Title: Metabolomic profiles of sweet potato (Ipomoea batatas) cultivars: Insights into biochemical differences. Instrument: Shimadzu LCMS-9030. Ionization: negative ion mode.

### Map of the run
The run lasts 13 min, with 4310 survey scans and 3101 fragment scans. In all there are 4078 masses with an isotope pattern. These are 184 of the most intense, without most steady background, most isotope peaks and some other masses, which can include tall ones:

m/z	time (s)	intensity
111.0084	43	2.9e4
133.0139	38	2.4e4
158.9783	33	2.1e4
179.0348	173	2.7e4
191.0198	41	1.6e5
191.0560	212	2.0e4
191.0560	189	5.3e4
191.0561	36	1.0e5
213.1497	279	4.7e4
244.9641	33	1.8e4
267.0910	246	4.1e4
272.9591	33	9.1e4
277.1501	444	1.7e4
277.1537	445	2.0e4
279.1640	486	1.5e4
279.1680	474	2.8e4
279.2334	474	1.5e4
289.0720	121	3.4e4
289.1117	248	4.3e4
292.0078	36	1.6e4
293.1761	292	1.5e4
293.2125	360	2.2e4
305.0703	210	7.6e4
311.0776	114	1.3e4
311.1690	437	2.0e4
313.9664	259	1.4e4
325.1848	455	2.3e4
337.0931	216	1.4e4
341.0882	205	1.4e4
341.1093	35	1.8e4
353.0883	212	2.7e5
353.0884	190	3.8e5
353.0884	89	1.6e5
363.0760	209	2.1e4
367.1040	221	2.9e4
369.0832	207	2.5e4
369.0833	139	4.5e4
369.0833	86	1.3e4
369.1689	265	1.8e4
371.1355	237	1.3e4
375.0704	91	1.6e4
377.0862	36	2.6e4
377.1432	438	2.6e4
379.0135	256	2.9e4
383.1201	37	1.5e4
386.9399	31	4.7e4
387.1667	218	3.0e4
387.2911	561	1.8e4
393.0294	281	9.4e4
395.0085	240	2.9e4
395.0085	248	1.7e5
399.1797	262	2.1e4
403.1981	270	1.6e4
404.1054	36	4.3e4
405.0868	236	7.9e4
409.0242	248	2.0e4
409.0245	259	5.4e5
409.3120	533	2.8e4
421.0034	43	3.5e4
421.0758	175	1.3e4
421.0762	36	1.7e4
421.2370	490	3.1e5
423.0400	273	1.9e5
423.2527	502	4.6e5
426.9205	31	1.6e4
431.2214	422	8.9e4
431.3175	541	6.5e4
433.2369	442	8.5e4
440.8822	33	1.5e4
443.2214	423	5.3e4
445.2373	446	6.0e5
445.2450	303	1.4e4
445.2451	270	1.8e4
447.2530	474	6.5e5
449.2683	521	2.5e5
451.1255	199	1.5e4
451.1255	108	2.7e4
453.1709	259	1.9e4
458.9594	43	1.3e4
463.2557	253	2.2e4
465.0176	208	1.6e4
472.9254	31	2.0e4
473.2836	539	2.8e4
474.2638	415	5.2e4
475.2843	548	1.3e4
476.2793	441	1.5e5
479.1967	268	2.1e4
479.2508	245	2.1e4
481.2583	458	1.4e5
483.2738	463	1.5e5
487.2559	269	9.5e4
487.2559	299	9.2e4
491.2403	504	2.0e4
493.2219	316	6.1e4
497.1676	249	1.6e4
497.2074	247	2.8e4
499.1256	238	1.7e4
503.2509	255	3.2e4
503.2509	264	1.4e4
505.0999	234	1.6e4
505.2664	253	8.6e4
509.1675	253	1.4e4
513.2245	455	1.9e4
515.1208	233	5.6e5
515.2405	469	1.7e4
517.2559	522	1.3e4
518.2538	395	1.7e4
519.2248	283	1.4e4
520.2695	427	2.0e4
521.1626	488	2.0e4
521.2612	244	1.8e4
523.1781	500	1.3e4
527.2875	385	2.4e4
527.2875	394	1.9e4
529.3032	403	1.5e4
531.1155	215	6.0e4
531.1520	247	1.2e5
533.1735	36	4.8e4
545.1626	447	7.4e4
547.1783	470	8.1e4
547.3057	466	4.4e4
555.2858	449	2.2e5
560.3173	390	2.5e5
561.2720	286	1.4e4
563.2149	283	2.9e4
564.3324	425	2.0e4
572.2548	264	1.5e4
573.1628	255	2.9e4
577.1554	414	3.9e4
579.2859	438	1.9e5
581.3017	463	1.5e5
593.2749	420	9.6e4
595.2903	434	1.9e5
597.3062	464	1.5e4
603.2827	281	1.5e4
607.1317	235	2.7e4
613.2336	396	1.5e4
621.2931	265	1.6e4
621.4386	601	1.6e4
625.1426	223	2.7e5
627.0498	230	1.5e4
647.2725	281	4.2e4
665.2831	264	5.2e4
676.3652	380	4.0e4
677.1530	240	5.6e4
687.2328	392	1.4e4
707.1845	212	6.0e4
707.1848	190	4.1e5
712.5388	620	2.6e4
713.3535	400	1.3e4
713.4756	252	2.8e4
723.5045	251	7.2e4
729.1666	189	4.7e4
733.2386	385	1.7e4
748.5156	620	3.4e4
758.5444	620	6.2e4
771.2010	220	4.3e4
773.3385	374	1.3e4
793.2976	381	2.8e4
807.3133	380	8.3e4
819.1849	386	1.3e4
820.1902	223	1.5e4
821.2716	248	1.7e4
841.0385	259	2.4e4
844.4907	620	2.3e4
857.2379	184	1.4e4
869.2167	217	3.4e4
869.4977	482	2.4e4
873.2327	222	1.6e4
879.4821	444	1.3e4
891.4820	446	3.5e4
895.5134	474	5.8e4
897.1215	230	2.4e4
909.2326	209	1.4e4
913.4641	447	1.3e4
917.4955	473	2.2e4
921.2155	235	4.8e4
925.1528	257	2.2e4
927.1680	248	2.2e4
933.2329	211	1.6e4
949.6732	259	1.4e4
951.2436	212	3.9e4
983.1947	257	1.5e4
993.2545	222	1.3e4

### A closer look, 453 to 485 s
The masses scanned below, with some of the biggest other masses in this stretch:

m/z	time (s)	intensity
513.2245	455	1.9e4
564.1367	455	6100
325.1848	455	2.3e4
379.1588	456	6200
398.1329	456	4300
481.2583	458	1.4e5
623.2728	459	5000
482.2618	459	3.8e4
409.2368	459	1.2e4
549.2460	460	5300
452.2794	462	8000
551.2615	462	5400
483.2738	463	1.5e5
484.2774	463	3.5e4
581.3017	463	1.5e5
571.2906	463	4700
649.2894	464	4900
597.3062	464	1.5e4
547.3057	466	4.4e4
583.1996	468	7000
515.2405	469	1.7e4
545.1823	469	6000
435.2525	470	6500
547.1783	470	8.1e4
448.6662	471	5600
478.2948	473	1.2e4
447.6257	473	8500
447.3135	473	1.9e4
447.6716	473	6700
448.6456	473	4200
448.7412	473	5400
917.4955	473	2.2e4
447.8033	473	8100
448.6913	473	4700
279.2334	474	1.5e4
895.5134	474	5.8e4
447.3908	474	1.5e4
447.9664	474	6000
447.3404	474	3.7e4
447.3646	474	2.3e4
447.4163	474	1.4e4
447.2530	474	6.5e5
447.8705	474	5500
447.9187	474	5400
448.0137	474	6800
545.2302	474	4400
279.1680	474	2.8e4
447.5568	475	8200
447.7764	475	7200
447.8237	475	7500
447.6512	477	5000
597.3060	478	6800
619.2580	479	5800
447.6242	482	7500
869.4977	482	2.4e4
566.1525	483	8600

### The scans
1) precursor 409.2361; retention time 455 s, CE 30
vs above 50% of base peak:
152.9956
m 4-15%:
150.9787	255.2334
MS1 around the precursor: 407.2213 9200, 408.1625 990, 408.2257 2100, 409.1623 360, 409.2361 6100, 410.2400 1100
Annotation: Likely the lipid LPA 16:0 (C19H39O7P, [M-H]-).
Peak assignments:
  255.2334: C16H31O2-
  152.9956: C3H6O5P-

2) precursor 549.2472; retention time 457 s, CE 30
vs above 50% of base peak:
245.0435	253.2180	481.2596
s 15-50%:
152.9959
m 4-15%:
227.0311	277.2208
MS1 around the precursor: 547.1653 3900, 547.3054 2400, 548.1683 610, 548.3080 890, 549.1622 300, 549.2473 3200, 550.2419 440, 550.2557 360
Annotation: Likely the lipid LPG 16:1 (C22H43O9P, [M-H+HCOONa]-). This ion alone may not settle the call.

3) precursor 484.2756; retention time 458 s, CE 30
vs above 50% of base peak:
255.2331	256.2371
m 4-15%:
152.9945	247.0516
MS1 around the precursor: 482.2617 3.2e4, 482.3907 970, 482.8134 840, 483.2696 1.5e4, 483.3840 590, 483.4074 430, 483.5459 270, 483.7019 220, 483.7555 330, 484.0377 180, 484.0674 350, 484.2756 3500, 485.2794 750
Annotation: Ion formula C22H44O9P-; adduct and structure open. The selected precursor is its M+1 isotope peak.

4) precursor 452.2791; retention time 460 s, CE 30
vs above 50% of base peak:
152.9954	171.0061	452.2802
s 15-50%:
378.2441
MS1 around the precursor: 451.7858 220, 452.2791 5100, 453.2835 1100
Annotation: Ion formula C21H43NO7P-; adduct and structure open.
Peak assignments:
  452.2802: precursor
  171.0061: C3H8O6P-
  152.9954: C3H6O5P-

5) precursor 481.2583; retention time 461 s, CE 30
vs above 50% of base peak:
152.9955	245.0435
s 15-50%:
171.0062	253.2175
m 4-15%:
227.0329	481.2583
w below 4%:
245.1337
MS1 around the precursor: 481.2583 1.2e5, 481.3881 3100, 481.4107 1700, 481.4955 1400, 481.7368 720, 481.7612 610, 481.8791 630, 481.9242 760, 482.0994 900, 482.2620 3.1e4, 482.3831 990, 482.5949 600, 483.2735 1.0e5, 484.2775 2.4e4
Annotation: Elutes with scan 2, and together they fit one molecule, C22H43O9P, as [M-H+HCOONa]- there and [M-H]- here. [M-H]- of LPG 16:1, C22H43O9P (rule-based lipid annotation).
Peak assignments:
  481.2583: precursor
  253.2175: C16H29O2-
  245.0435: C6H14O8P-
  227.0329: C6H12O7P-
  171.0062: C3H8O6P-
  152.9955: C3H6O5P-

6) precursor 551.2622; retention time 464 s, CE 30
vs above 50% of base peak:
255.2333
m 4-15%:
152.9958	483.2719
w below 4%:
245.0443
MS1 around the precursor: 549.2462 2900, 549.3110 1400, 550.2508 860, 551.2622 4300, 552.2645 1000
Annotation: Likely the lipid LPG 16:0 (C22H45O9P, [M-H+HCOONa]-). This ion alone may not settle the call.
Peak assignments:
  483.2719: C22H44O9P- loss of CHNaO2
  255.2333: C16H31O2-

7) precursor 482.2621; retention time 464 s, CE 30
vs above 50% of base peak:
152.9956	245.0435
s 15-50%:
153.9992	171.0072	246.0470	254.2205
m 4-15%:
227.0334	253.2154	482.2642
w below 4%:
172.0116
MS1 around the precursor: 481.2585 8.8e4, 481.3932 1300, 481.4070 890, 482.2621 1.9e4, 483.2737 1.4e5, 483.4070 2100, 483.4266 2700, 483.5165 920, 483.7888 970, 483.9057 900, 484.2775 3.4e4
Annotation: Tentatively the lipid LPG 16:1 (C22H43O9P, [M-H]-). The selected precursor is its M+1 isotope peak.

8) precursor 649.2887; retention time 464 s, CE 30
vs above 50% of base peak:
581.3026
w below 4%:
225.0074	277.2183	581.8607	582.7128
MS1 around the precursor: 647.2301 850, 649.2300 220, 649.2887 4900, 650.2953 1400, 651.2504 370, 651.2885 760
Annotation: Ion formula C28H50NaO13S-; adduct and structure open. This ion alone may not settle the call.

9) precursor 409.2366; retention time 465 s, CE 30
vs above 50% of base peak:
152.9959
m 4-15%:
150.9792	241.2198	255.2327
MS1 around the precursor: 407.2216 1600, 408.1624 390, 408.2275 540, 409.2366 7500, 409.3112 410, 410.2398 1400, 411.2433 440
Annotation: Likely the lipid LPA 16:0 (C19H39O7P, [M-H]-).
Peak assignments:
  255.2327: C16H31O2-
  152.9959: C3H6O5P-
  150.9792: C3H4O5P-

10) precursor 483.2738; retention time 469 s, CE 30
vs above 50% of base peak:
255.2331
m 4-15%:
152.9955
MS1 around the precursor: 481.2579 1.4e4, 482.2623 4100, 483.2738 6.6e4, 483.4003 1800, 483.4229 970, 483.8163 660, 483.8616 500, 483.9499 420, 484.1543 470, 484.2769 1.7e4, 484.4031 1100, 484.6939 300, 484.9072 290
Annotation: Appears at about the same time as scan 6, and together they fit one molecule, C22H45O9P, as [M-H+HCOONa]- there and [M-H]- here. Tentatively the lipid LPG 16:0 (C22H45O9P, [M-H]-).
Peak assignments:
  255.2331: C16H31O2-
  152.9955: C3H6O5P-

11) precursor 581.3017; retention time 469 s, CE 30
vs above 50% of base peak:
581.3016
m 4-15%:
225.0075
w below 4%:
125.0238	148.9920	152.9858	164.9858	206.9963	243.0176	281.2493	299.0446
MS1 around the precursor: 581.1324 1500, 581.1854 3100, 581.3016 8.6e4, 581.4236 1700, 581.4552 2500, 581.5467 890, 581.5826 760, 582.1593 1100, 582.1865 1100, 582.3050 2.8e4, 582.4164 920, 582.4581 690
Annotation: Tentatively the lipid SQMG 18:1 (C27H50O11S, [M-H]-).
Peak assignments:
  581.3016: precursor
  299.0446: C9H15O9S-
  243.0176: C6H11O8S-
  225.0075: C6H9O7S-
  206.9963: C6H7O6S-
  164.9858: C4H5O5S-
  152.9858: C3H5O5S-
  148.9920: C4H5O4S-
  125.0238: C6H5O3-

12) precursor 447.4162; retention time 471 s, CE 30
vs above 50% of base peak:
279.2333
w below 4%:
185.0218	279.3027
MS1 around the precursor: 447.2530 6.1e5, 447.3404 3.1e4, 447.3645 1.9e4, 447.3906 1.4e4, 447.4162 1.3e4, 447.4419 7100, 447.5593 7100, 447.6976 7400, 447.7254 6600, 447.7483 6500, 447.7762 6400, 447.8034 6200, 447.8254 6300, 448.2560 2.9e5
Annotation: Likely multiply charged ion. This ion alone may not settle the call. The spectrum may be mixed.

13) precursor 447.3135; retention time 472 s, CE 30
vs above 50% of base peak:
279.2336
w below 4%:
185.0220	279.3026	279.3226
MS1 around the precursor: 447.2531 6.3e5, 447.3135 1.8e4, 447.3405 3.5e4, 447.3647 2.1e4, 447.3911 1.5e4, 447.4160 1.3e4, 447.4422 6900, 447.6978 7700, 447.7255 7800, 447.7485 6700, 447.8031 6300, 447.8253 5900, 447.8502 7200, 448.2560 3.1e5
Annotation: Ranked ion formulas (unconfirmed): C27H43O5- 0.56. If right, neutral C27H44O5, [M-H]-. The spectrum may be mixed.

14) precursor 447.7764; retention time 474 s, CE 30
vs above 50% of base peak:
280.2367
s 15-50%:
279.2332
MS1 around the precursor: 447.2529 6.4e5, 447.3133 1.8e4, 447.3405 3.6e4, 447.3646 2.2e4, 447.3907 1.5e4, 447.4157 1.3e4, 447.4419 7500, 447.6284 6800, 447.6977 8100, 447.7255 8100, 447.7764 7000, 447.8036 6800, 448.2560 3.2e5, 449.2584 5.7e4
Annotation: Likely multiply charged ion. This ion alone may not settle the call. The spectrum may be mixed.

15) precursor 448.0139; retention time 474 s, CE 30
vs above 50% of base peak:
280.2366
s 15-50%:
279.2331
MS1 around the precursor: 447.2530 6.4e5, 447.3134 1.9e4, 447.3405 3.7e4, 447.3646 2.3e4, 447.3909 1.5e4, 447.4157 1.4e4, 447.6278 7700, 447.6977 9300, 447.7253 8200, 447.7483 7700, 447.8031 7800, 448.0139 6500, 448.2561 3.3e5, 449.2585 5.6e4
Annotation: Likely multiply charged ion. This ion alone may not settle the call. The spectrum may be mixed.

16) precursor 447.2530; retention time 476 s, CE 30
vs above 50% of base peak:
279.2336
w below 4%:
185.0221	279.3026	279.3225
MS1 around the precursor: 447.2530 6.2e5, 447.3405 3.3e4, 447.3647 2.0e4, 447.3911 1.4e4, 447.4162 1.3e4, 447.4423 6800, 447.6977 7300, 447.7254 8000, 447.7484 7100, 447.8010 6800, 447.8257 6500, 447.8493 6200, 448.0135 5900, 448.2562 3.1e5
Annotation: Tentatively CCCCCC=CCC=CCCCCCCCC(=O)OCC(O)COP(=O)(O)OC or a related isomer (C22H41O7P, [M-H]-).
Peak assignments:
  279.2336: C18H31O2-

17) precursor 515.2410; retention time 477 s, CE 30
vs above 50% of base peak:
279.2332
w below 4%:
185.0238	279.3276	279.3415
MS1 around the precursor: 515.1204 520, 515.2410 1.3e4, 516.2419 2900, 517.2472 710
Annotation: Elutes with scan 16, and the two masses fit one molecule, C22H41O7P, as [M-H]- there and [M-H+HCOONa]- here. The ion is then C23H41NaO9P-.
Peak assignments:
  279.2332: C18H31O2-

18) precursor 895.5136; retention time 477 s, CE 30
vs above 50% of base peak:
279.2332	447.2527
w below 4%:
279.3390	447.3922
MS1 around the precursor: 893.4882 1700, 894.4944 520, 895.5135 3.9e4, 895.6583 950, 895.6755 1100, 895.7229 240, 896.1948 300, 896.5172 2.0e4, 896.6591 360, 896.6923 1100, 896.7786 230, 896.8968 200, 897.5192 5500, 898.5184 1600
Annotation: Appears at about the same time as scan 16, and together they fit one molecule, C22H41O7P, as [M-H]- there and [2M-H]- here. That would make the ion C44H81O14P2-.
Peak assignments:
  279.2332: C18H31O2-

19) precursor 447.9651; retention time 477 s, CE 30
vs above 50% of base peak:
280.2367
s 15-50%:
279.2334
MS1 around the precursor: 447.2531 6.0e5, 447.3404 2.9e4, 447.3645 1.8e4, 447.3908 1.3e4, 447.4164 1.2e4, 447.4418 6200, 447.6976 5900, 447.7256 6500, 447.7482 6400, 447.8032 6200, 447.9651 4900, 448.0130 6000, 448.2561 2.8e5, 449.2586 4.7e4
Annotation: Likely multiply charged ion. This ion alone may not settle the call. The spectrum may be mixed.

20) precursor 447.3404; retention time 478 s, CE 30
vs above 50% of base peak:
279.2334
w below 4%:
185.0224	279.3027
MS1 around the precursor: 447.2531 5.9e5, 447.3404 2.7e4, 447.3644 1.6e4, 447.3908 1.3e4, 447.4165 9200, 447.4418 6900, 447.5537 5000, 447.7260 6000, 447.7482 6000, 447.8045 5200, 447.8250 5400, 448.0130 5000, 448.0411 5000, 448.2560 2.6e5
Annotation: Ranked ion formulas (unconfirmed): C28H48O2P- 0.24. The spectrum may be mixed.

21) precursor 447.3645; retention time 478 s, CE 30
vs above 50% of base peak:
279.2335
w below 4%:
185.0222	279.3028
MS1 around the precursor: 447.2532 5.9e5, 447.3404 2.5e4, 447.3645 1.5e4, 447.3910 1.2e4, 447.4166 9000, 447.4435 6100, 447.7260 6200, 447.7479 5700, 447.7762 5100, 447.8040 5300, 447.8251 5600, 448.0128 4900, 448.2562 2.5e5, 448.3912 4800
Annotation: Likely multiply charged ion. This ion alone may not settle the call. The spectrum may be mixed.

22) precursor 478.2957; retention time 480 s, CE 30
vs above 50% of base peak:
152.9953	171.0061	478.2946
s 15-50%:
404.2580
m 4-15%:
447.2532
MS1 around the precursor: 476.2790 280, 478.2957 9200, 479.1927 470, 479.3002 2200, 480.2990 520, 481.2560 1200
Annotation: Ion formula C23H45NO7P-; adduct and structure open.
Peak assignments:
  478.2946: precursor
  404.2580: C20H39NO5P- loss of C3H6O2
  171.0061: C3H8O6P-
  152.9953: C3H6O5P-

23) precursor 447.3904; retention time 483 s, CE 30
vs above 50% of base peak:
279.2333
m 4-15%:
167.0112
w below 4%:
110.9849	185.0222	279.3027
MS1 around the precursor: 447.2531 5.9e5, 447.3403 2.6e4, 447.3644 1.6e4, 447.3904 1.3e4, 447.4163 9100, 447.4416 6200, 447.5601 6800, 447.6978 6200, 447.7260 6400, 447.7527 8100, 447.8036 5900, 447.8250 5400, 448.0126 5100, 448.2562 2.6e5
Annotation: Likely multiply charged ion. This ion alone may not settle the call. The spectrum may be mixed.

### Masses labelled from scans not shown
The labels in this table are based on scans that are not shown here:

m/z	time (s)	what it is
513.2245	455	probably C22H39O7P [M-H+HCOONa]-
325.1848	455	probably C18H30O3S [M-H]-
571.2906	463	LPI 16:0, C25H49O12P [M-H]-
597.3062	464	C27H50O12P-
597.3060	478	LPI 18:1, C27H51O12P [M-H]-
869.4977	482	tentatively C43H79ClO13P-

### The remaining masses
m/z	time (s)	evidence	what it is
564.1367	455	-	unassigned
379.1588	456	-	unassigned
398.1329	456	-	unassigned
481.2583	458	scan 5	LPG 16:1, C22H43O9P [M-H]-
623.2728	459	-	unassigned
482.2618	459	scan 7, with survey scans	probably an isotope peak of 481.2583
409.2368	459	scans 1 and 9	likely LPA 16:0, C19H39O7P [M-H]-
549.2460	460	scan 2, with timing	probably [M-H+HCOONa]- of the molecule that gives 481.2583 (LPG 16:1)
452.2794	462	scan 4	C21H43NO7P-
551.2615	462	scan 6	likely LPG 16:0, C22H45O9P [M-H+HCOONa]-
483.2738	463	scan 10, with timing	probably [M-H]- of the molecule that gives 551.2615 (likely LPG 16:0)
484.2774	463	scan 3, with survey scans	probably an isotope peak of 483.2738
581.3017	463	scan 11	tentatively SQMG 18:1, C27H50O11S [M-H]-
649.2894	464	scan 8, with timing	probably [M-H+HCOONa]- of the molecule that gives 581.3017 (tentatively SQMG 18:1)
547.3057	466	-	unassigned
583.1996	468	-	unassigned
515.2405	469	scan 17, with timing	probably [M-H+HCOONa]- of the molecule that gives 447.2530 (tentatively CCCCCC=CCC=CCCCCCCCC(=O)OCC(O)COP(=O)(O)OC or an isomer)
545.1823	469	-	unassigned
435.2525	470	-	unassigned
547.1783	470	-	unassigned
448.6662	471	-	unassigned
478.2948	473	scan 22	C23H45NO7P-
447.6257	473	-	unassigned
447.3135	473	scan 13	unassigned
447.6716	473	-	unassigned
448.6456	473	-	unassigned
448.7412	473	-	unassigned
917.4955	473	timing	probably [2M+Na-2H]- of the molecule that gives 447.2530 (tentatively CCCCCC=CCC=CCCCCCCCC(=O)OCC(O)COP(=O)(O)OC or an isomer)
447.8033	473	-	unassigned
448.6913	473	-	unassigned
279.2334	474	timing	probably an in-source fragment of the molecule that gives 447.2530 (tentatively CCCCCC=CCC=CCCCCCCCC(=O)OCC(O)COP(=O)(O)OC or an isomer)
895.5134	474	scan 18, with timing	probably [2M-H]- of the molecule that gives 447.2530 (tentatively CCCCCC=CCC=CCCCCCCCC(=O)OCC(O)COP(=O)(O)OC or an isomer)
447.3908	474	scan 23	probably a multiply charged ion
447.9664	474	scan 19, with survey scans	probably an isotope peak of 447.6257
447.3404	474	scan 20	unassigned
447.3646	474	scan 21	probably a multiply charged ion
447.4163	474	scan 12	probably a multiply charged ion
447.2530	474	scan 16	tentatively CCCCCC=CCC=CCCCCCCCC(=O)OCC(O)COP(=O)(O)OC or an isomer, C22H41O7P [M-H]-
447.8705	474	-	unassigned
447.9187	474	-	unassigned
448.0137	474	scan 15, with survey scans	probably an isotope peak of 447.6716
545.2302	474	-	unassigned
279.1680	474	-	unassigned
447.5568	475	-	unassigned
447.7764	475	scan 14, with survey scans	probably an isotope peak of 447.4423
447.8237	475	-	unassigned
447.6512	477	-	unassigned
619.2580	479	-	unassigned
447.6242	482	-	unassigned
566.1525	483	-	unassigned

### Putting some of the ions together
- At 458 s, 2 masses probably come from one molecule, LPG 16:1 (C22H43O9P): 481.2583 [M-H]- and 549.2460 [M-H+HCOONa]-.
- At 462 s, 2 masses probably come from one molecule, likely LPG 16:0 (C22H45O9P): 551.2615 [M-H+HCOONa]- and 483.2738 [M-H]-.
- At 463 s, 2 masses probably come from one molecule, tentatively SQMG 18:1 (C27H50O11S): 581.3017 [M-H]- and 649.2894 [M-H+HCOONa]-.
- At 474 s, 5 masses probably come from one molecule, tentatively CCCCCC=CCC=CCCCCCCCC(=O)OCC(O)COP(=O)(O)OC or an isomer (C22H41O7P): 447.2530 [M-H]-, 515.2405 [M-H+HCOONa]-, 895.5134 [2M-H]-, 917.4955 [2M+Na-2H]- and 279.2334 fragment.